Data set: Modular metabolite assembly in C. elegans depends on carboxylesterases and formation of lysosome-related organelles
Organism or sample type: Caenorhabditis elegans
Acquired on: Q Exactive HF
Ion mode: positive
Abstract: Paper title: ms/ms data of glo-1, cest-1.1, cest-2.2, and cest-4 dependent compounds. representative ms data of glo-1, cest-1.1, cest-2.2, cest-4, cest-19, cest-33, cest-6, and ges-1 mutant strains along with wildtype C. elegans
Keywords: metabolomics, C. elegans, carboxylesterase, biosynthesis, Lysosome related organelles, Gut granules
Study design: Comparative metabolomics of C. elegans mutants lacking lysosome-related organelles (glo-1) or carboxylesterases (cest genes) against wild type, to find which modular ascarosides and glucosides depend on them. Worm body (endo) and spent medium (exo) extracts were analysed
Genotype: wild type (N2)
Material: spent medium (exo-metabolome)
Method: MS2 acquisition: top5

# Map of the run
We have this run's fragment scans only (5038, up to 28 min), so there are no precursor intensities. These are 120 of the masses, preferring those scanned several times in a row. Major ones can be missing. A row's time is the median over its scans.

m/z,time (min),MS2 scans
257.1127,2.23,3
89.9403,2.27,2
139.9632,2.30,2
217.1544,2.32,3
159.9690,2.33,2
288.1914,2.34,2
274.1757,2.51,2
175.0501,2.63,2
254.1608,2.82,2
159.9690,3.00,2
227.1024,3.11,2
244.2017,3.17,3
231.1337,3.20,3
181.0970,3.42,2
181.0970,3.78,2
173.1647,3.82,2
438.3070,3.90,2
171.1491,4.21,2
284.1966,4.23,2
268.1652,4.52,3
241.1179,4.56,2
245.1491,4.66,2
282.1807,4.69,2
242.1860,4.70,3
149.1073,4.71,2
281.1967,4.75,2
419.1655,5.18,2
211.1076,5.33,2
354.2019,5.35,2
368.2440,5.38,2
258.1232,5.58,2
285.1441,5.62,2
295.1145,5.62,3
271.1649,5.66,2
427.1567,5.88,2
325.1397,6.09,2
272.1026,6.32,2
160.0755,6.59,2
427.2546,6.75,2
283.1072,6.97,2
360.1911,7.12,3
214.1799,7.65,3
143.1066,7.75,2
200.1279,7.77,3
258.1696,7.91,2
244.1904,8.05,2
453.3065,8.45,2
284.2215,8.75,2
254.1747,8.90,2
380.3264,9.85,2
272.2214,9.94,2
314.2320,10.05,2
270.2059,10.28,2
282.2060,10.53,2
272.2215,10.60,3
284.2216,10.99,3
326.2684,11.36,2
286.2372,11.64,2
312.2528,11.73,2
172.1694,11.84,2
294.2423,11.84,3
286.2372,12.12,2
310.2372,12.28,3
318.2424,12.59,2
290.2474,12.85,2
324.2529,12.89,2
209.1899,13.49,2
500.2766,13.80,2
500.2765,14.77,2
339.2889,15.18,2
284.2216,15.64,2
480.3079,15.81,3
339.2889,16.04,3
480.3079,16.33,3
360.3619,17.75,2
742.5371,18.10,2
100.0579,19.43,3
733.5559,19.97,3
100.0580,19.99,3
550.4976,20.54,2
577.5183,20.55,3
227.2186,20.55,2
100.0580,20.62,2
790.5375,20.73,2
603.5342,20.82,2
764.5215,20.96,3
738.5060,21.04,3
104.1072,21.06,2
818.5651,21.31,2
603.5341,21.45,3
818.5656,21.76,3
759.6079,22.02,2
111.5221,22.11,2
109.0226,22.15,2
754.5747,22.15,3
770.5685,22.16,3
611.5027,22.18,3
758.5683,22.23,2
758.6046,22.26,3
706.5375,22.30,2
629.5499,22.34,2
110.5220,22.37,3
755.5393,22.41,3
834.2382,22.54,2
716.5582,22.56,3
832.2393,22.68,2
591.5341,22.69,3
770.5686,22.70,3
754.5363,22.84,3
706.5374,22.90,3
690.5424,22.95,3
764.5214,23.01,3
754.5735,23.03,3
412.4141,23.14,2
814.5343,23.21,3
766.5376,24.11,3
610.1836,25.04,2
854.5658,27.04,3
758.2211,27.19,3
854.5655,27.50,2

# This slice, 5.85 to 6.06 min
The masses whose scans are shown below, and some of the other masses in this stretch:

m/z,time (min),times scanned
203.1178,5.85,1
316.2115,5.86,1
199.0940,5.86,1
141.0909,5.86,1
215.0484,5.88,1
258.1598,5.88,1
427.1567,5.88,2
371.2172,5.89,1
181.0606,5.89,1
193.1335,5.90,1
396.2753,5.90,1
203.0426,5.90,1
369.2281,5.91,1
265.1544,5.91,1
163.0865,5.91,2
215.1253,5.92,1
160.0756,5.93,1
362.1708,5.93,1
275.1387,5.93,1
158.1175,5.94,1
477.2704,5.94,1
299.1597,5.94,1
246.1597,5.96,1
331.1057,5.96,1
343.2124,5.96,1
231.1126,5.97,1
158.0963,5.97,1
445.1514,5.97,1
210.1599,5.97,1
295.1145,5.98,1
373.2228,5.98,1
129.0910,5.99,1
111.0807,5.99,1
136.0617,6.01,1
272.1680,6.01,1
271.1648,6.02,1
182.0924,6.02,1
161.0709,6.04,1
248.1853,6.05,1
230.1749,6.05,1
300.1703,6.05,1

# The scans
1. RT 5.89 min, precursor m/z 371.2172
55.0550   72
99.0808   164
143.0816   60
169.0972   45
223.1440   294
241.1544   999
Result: Best ion formula, uncertain: C18H31N2O6+. (p = 0.81).
Peak formulas, by exact mass: 55.0550 C4H7+; 99.0808 C6H11O+; 143.0816 C6H11N2O2+; 169.0972 C8H13N2O2+; 223.1440 C12H19N2O2+; 241.1544 C12H21N2O3+

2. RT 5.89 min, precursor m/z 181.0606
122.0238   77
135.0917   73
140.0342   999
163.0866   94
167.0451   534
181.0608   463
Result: The ion is C8H9N2O3+. (p = 1.00).
Peak formulas, by exact mass: 122.0238 C6H4NO2+ (C2H5NO lost); 140.0342 C6H6NO3+ (C2H3N lost); 167.0451 C7H7N2O3+ (CH2 lost); 181.0608 precursor

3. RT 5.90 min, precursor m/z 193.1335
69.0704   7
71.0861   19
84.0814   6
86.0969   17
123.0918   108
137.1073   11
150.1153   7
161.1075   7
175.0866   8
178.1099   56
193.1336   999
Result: Ion C11H17N2O+, likely [M+H]+ of C11H16N2O; structure open. (p = 0.87).
Peak formulas, by exact mass: 69.0704 C5H9+; 71.0861 C5H11+; 84.0814 C5H10N+; 86.0969 C5H12N+; 123.0918 C7H11N2+ (C4H6O lost); 137.1073 C8H13N2+ (C3H4O lost); 161.1075 C10H13N2+ (CH4O lost); 178.1099 C10H14N2O+•; 193.1336 precursor

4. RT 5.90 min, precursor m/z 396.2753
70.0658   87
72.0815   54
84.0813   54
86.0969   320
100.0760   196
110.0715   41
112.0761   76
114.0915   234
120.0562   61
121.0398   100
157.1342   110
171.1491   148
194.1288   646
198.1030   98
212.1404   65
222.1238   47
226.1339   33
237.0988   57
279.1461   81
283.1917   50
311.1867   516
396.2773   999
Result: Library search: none. Tentative formulas, best first: C23H34N5O+, score 0.32. Small ions: 157.1342 C8H17N2O+, 120.0562 C6H6N3+, 114.0915 C6H12NO+, 112.0761 C6H10NO+, 110.0715 C5H8N3+, 100.0760 C5H10NO+, 86.0969 C5H12N+, 84.0813 C5H10N+, 72.0815 C4H10N+, 70.0658 C4H8N+. Often a marker: 86.0969 (leucine or isoleucine immonium); isomers are possible.

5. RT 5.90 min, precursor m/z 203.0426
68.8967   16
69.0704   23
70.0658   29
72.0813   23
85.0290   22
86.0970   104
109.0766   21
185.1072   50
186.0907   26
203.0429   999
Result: The ion is C8H8N2NaO3+. This ion alone may not settle the call.

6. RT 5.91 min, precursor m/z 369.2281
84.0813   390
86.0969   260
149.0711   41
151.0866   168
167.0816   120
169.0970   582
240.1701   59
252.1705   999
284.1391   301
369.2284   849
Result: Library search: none. Formula: undetermined. Small ions: 167.0816 C8H11N2O2+, 151.0866 C8H11N2O+, 86.0969 C5H12N+, 84.0813 C5H10N+. Often a marker: 86.0969 (leucine or isoleucine immonium), 84.0813 (lysine or pipecolate immonium); isomers are possible.

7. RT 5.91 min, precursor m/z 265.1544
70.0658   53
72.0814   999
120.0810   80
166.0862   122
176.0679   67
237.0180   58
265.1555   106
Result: The ion is C14H21N2O3+. (p = 1.00).
Peak formulas, by exact mass: 70.0658 C4H8N+; 72.0814 C4H10N+; 120.0810 C8H10N+; 166.0862 C9H12NO2+ (C5H9NO lost); 265.1555 precursor

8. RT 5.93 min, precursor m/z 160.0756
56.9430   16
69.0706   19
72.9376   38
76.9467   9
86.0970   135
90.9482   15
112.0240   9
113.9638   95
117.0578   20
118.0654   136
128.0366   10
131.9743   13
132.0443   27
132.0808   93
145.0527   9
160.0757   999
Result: Likely Indole-3-acetaldehyde, O=CCc1c[nH]c2ccccc12 (C10H9NO, [M+H]+).

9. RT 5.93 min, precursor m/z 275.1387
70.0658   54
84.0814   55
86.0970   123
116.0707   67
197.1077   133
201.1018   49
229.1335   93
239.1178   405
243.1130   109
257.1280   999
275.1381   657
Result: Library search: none. Formula: undetermined. Neutral losses: H2O to 257.1280, CH4O to 243.1130, 2 H2O to 239.1178. Small ions: 116.0707 C5H10NO2+, 86.0970 C5H12N+, 84.0814 C5H10N+, 70.0658 C4H8N+.

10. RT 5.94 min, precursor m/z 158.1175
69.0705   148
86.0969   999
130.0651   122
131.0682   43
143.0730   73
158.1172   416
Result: Ion C8H16NO2+, likely [M+H]+ of C8H15NO2; structure open. (p = 0.85).
Peak formulas, by exact mass: 69.0705 C5H9+ (C3H7NO2 lost); 86.0969 C5H12N+ (C3H4O2 lost); 158.1172 precursor

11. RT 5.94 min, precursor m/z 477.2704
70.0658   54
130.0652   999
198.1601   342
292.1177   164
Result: Best ion formula, uncertain: C24H37N4O6+. (p = 0.59).
Peak formulas, by exact mass: 70.0658 C4H8N+; 130.0652 C9H8N+; 198.1601 C10H20N3O+; 292.1177 C13H16N4O4+•

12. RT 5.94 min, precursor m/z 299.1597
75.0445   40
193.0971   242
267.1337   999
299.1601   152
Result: Ion C14H23N2O5+, likely [M+H]+ of C14H22N2O5; structure open.

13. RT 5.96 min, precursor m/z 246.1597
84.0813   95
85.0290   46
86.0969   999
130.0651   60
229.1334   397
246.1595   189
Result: Ion C14H20N3O+, likely [M+H]+ of C14H19N3O; structure open. (p = 0.93).
Chance of each structure for C14H19N3O [M+H]+: 0.47 NCCCCCNC(=O)c1cc2ccccc2[nH]1; 0.53 other
Peak formulas, by exact mass: 84.0813 C5H10N+; 86.0969 C5H12N+; 130.0651 C9H8N+; 229.1334 C14H17N2O+ (NH3 lost); 246.1595 precursor

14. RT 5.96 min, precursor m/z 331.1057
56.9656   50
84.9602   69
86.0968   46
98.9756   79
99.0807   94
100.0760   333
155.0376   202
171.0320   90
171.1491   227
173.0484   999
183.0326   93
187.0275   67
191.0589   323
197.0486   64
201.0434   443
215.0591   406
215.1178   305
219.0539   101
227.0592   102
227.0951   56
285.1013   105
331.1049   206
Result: Reads as calcium adduct ion (CaC13H23O7+). (p = 0.59)

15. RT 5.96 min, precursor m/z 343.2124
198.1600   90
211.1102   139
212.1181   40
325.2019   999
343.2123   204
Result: Best ion formula, uncertain: C19H27N4O2+.

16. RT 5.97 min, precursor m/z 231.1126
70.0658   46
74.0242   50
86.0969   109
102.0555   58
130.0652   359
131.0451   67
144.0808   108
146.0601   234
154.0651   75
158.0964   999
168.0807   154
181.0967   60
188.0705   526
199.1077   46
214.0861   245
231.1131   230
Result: Putatively Tetrahydroharman-3-carboxylic acid (C13H14N2O2, [M+H]+): CC1NC(C(=O)O)Cc2c1[nH]c1ccccc21.
Peak formulas, by exact mass: 74.0242 C2H4NO2+; 102.0555 C4H8NO2+; 130.0652 C9H8N+ indolylmethyl (quinolinium); 144.0808 C10H10N+ (C3H5NO2 lost); 146.0601 C9H8NO+ (C4H7NO lost); 154.0651 C11H8N+ (C2H7NO2 lost); 158.0964 C11H12N+ (C2H3NO2 lost); 168.0807 C12H10N+ (CH5NO2 lost); 188.0705 C11H10NO2+ (C2H5N lost); 214.0861 C13H12NO2+ (NH3 lost); 231.1131 precursor

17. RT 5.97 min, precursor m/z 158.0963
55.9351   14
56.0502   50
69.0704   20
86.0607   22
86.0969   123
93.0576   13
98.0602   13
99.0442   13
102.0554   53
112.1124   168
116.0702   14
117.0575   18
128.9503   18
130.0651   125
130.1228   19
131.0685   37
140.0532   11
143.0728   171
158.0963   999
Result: The ion is C11H12N+. Possibly formed in the source.

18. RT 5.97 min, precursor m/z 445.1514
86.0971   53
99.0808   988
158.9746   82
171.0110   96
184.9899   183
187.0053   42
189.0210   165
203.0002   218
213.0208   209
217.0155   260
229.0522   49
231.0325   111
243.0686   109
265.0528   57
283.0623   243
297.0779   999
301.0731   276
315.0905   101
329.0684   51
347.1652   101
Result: Reads as iron adduct ion (FeC16H36NO7Cl+). (p = 0.54)

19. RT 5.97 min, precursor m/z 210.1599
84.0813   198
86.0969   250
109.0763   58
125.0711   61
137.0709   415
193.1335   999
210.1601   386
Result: Comes out with scan 3, and the two masses fit one molecule, C11H16N2O, as [M+H]+ there and [M+NH4]+ here. The ion is then C11H20N3O+.
Peak formulas, by exact mass: 84.0813 C5H10N+; 86.0969 C5H12N+; 109.0763 C6H9N2+; 125.0711 C6H9N2O+ (C5H11N lost); 137.0709 C7H9N2O+ (C4H11N lost); 193.1335 C11H17N2O+ (NH3 lost); 210.1601 precursor

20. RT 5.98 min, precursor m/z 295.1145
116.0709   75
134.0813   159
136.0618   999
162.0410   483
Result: Ion C11H15N6O4+, likely [M+H]+ of C11H14N6O4; structure open. (p = 0.99).
Chance of each structure for C11H14N6O4 [M+H]+: 0.21 COC(=O)C(NC(=O)Nc1ncnc2nc[nH]c12)C(C)O (in silico); 0.79 other
Peak formulas, by exact mass: 116.0709 C5H10NO2+; 134.0813 C5H12NO3+; 162.0410 C6H4N5O+

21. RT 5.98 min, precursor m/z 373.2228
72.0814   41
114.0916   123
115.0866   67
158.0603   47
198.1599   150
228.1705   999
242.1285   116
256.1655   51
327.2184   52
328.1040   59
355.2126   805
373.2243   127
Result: Best ion formula, uncertain: C20H29N4O3+. (p = 0.59).
Peak formulas, by exact mass: 72.0814 C4H10N+; 114.0916 C6H12NO+; 115.0866 C5H11N2O+; 158.0603 C10H8NO+; 198.1599 C10H20N3O+; 228.1705 C11H22N3O2+; 242.1285 C14H16N3O+; 256.1655 C12H22N3O3+; 327.2184 C19H27N4O+ (CH2O2 lost); 373.2243 precursor

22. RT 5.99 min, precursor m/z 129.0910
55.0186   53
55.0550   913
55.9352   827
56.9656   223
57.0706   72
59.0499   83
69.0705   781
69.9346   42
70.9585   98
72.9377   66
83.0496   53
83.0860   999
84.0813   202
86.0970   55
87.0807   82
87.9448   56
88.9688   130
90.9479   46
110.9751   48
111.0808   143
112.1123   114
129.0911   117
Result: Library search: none. Formula: undetermined. Neutral losses: H2O to 111.0808, CH2O2 to 83.0860, C2H4O2 to 69.0705. Small ions: 111.0808 C7H11O+, 87.0807 C5H11O+, 84.0813 C5H10N+, 83.0860 C6H11+, 83.0496 C5H7O+, 69.0705 C5H9+. Often a marker: 84.0813 (lysine or pipecolate immonium); isomers are possible.

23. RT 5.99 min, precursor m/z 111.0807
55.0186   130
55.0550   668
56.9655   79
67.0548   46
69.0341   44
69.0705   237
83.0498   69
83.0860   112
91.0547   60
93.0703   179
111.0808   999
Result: The ion is C7H11O+. (p = 1.00).
Chance of each structure for C7H12O2 [M+H-H2O]+: 0.13 2-heptenoic acid, CCCCC=CC(=O)O; 0.06 5-propyloxolan-2-one, CCCC1CCC(=O)O1; 0.81 other
Peak formulas, by exact mass: 55.0186 C3H3O+ (C4H8 lost); 55.0550 C4H7+ (C3H4O lost); 67.0548 C5H7+ (C2H4O lost); 69.0341 C4H5O+ (C3H6 lost); 69.0705 C5H9+ (C2H2O lost); 83.0498 C5H7O+ (C2H4 lost); 83.0860 C6H11+ (CO lost); 93.0703 C7H9+ (H2O lost); 111.0808 precursor

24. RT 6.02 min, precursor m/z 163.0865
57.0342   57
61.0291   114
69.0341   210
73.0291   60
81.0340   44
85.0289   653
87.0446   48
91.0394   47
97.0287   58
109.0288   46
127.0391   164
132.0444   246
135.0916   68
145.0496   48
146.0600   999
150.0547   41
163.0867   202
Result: Ion C9H11N2O+, likely [M+H]+ of C9H10N2O; structure open. (p = 0.91).
Peak formulas, by exact mass: 57.0342 C3H5O+; 69.0341 C4H5O+ (C5H6N2 lost); 81.0340 C5H5O+ (C4H6N2 lost); 132.0444 C8H6NO+ (CH5N lost); 135.0916 C8H11N2+ (CO lost); 146.0600 C9H8NO+ (NH3 lost); 163.0867 precursor

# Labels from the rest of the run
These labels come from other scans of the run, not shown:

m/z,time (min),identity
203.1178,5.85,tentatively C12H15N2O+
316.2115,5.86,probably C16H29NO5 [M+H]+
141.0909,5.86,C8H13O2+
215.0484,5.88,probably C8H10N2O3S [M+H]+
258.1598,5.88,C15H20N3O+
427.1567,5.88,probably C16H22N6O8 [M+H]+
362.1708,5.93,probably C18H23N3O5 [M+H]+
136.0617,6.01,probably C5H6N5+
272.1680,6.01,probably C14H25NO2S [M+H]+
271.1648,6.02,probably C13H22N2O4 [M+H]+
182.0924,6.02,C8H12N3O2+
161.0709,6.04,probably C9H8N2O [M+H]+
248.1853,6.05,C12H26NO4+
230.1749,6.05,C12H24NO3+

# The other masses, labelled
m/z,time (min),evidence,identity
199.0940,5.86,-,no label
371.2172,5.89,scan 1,tentatively C18H31N2O6+
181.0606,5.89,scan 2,C8H9N2O3+
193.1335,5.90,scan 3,probably C11H16N2O [M+H]+
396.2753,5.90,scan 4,no label
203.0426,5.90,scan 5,probably C8H8N2NaO3+
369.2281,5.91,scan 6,no label
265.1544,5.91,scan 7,C14H21N2O3+
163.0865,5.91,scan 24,probably C9H10N2O [M+H]+
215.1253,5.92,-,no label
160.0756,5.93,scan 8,"likely Indole-3-acetaldehyde, C10H9NO [M+H]+"
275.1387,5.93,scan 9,no label
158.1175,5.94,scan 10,probably C8H15NO2 [M+H]+
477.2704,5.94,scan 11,tentatively C24H37N4O6+
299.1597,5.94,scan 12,probably C14H22N2O5 [M+H]+
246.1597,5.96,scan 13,probably C14H19N3O [M+H]+
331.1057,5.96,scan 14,probably a calcium adduct ion
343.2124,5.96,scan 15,tentatively C19H27N4O2+
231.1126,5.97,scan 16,"putatively Tetrahydroharman-3-carboxylic acid, C13H14N2O2 [M+H]+"
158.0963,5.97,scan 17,probably C11H12N+
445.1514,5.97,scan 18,probably an iron adduct ion
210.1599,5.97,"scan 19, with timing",probably [M+NH4]+ of the molecule that gives 193.1335 (C11H16N2O)
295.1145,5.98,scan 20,probably C11H14N6O4 [M+H]+
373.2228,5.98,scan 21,tentatively C20H29N4O3+
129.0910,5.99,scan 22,no label
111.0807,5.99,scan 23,C7H11O+
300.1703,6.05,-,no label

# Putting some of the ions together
- At 5.90 min, 2 masses probably come from one molecule, C11H16N2O: 193.1335 [M+H]+ and 210.1599 [M+NH4]+.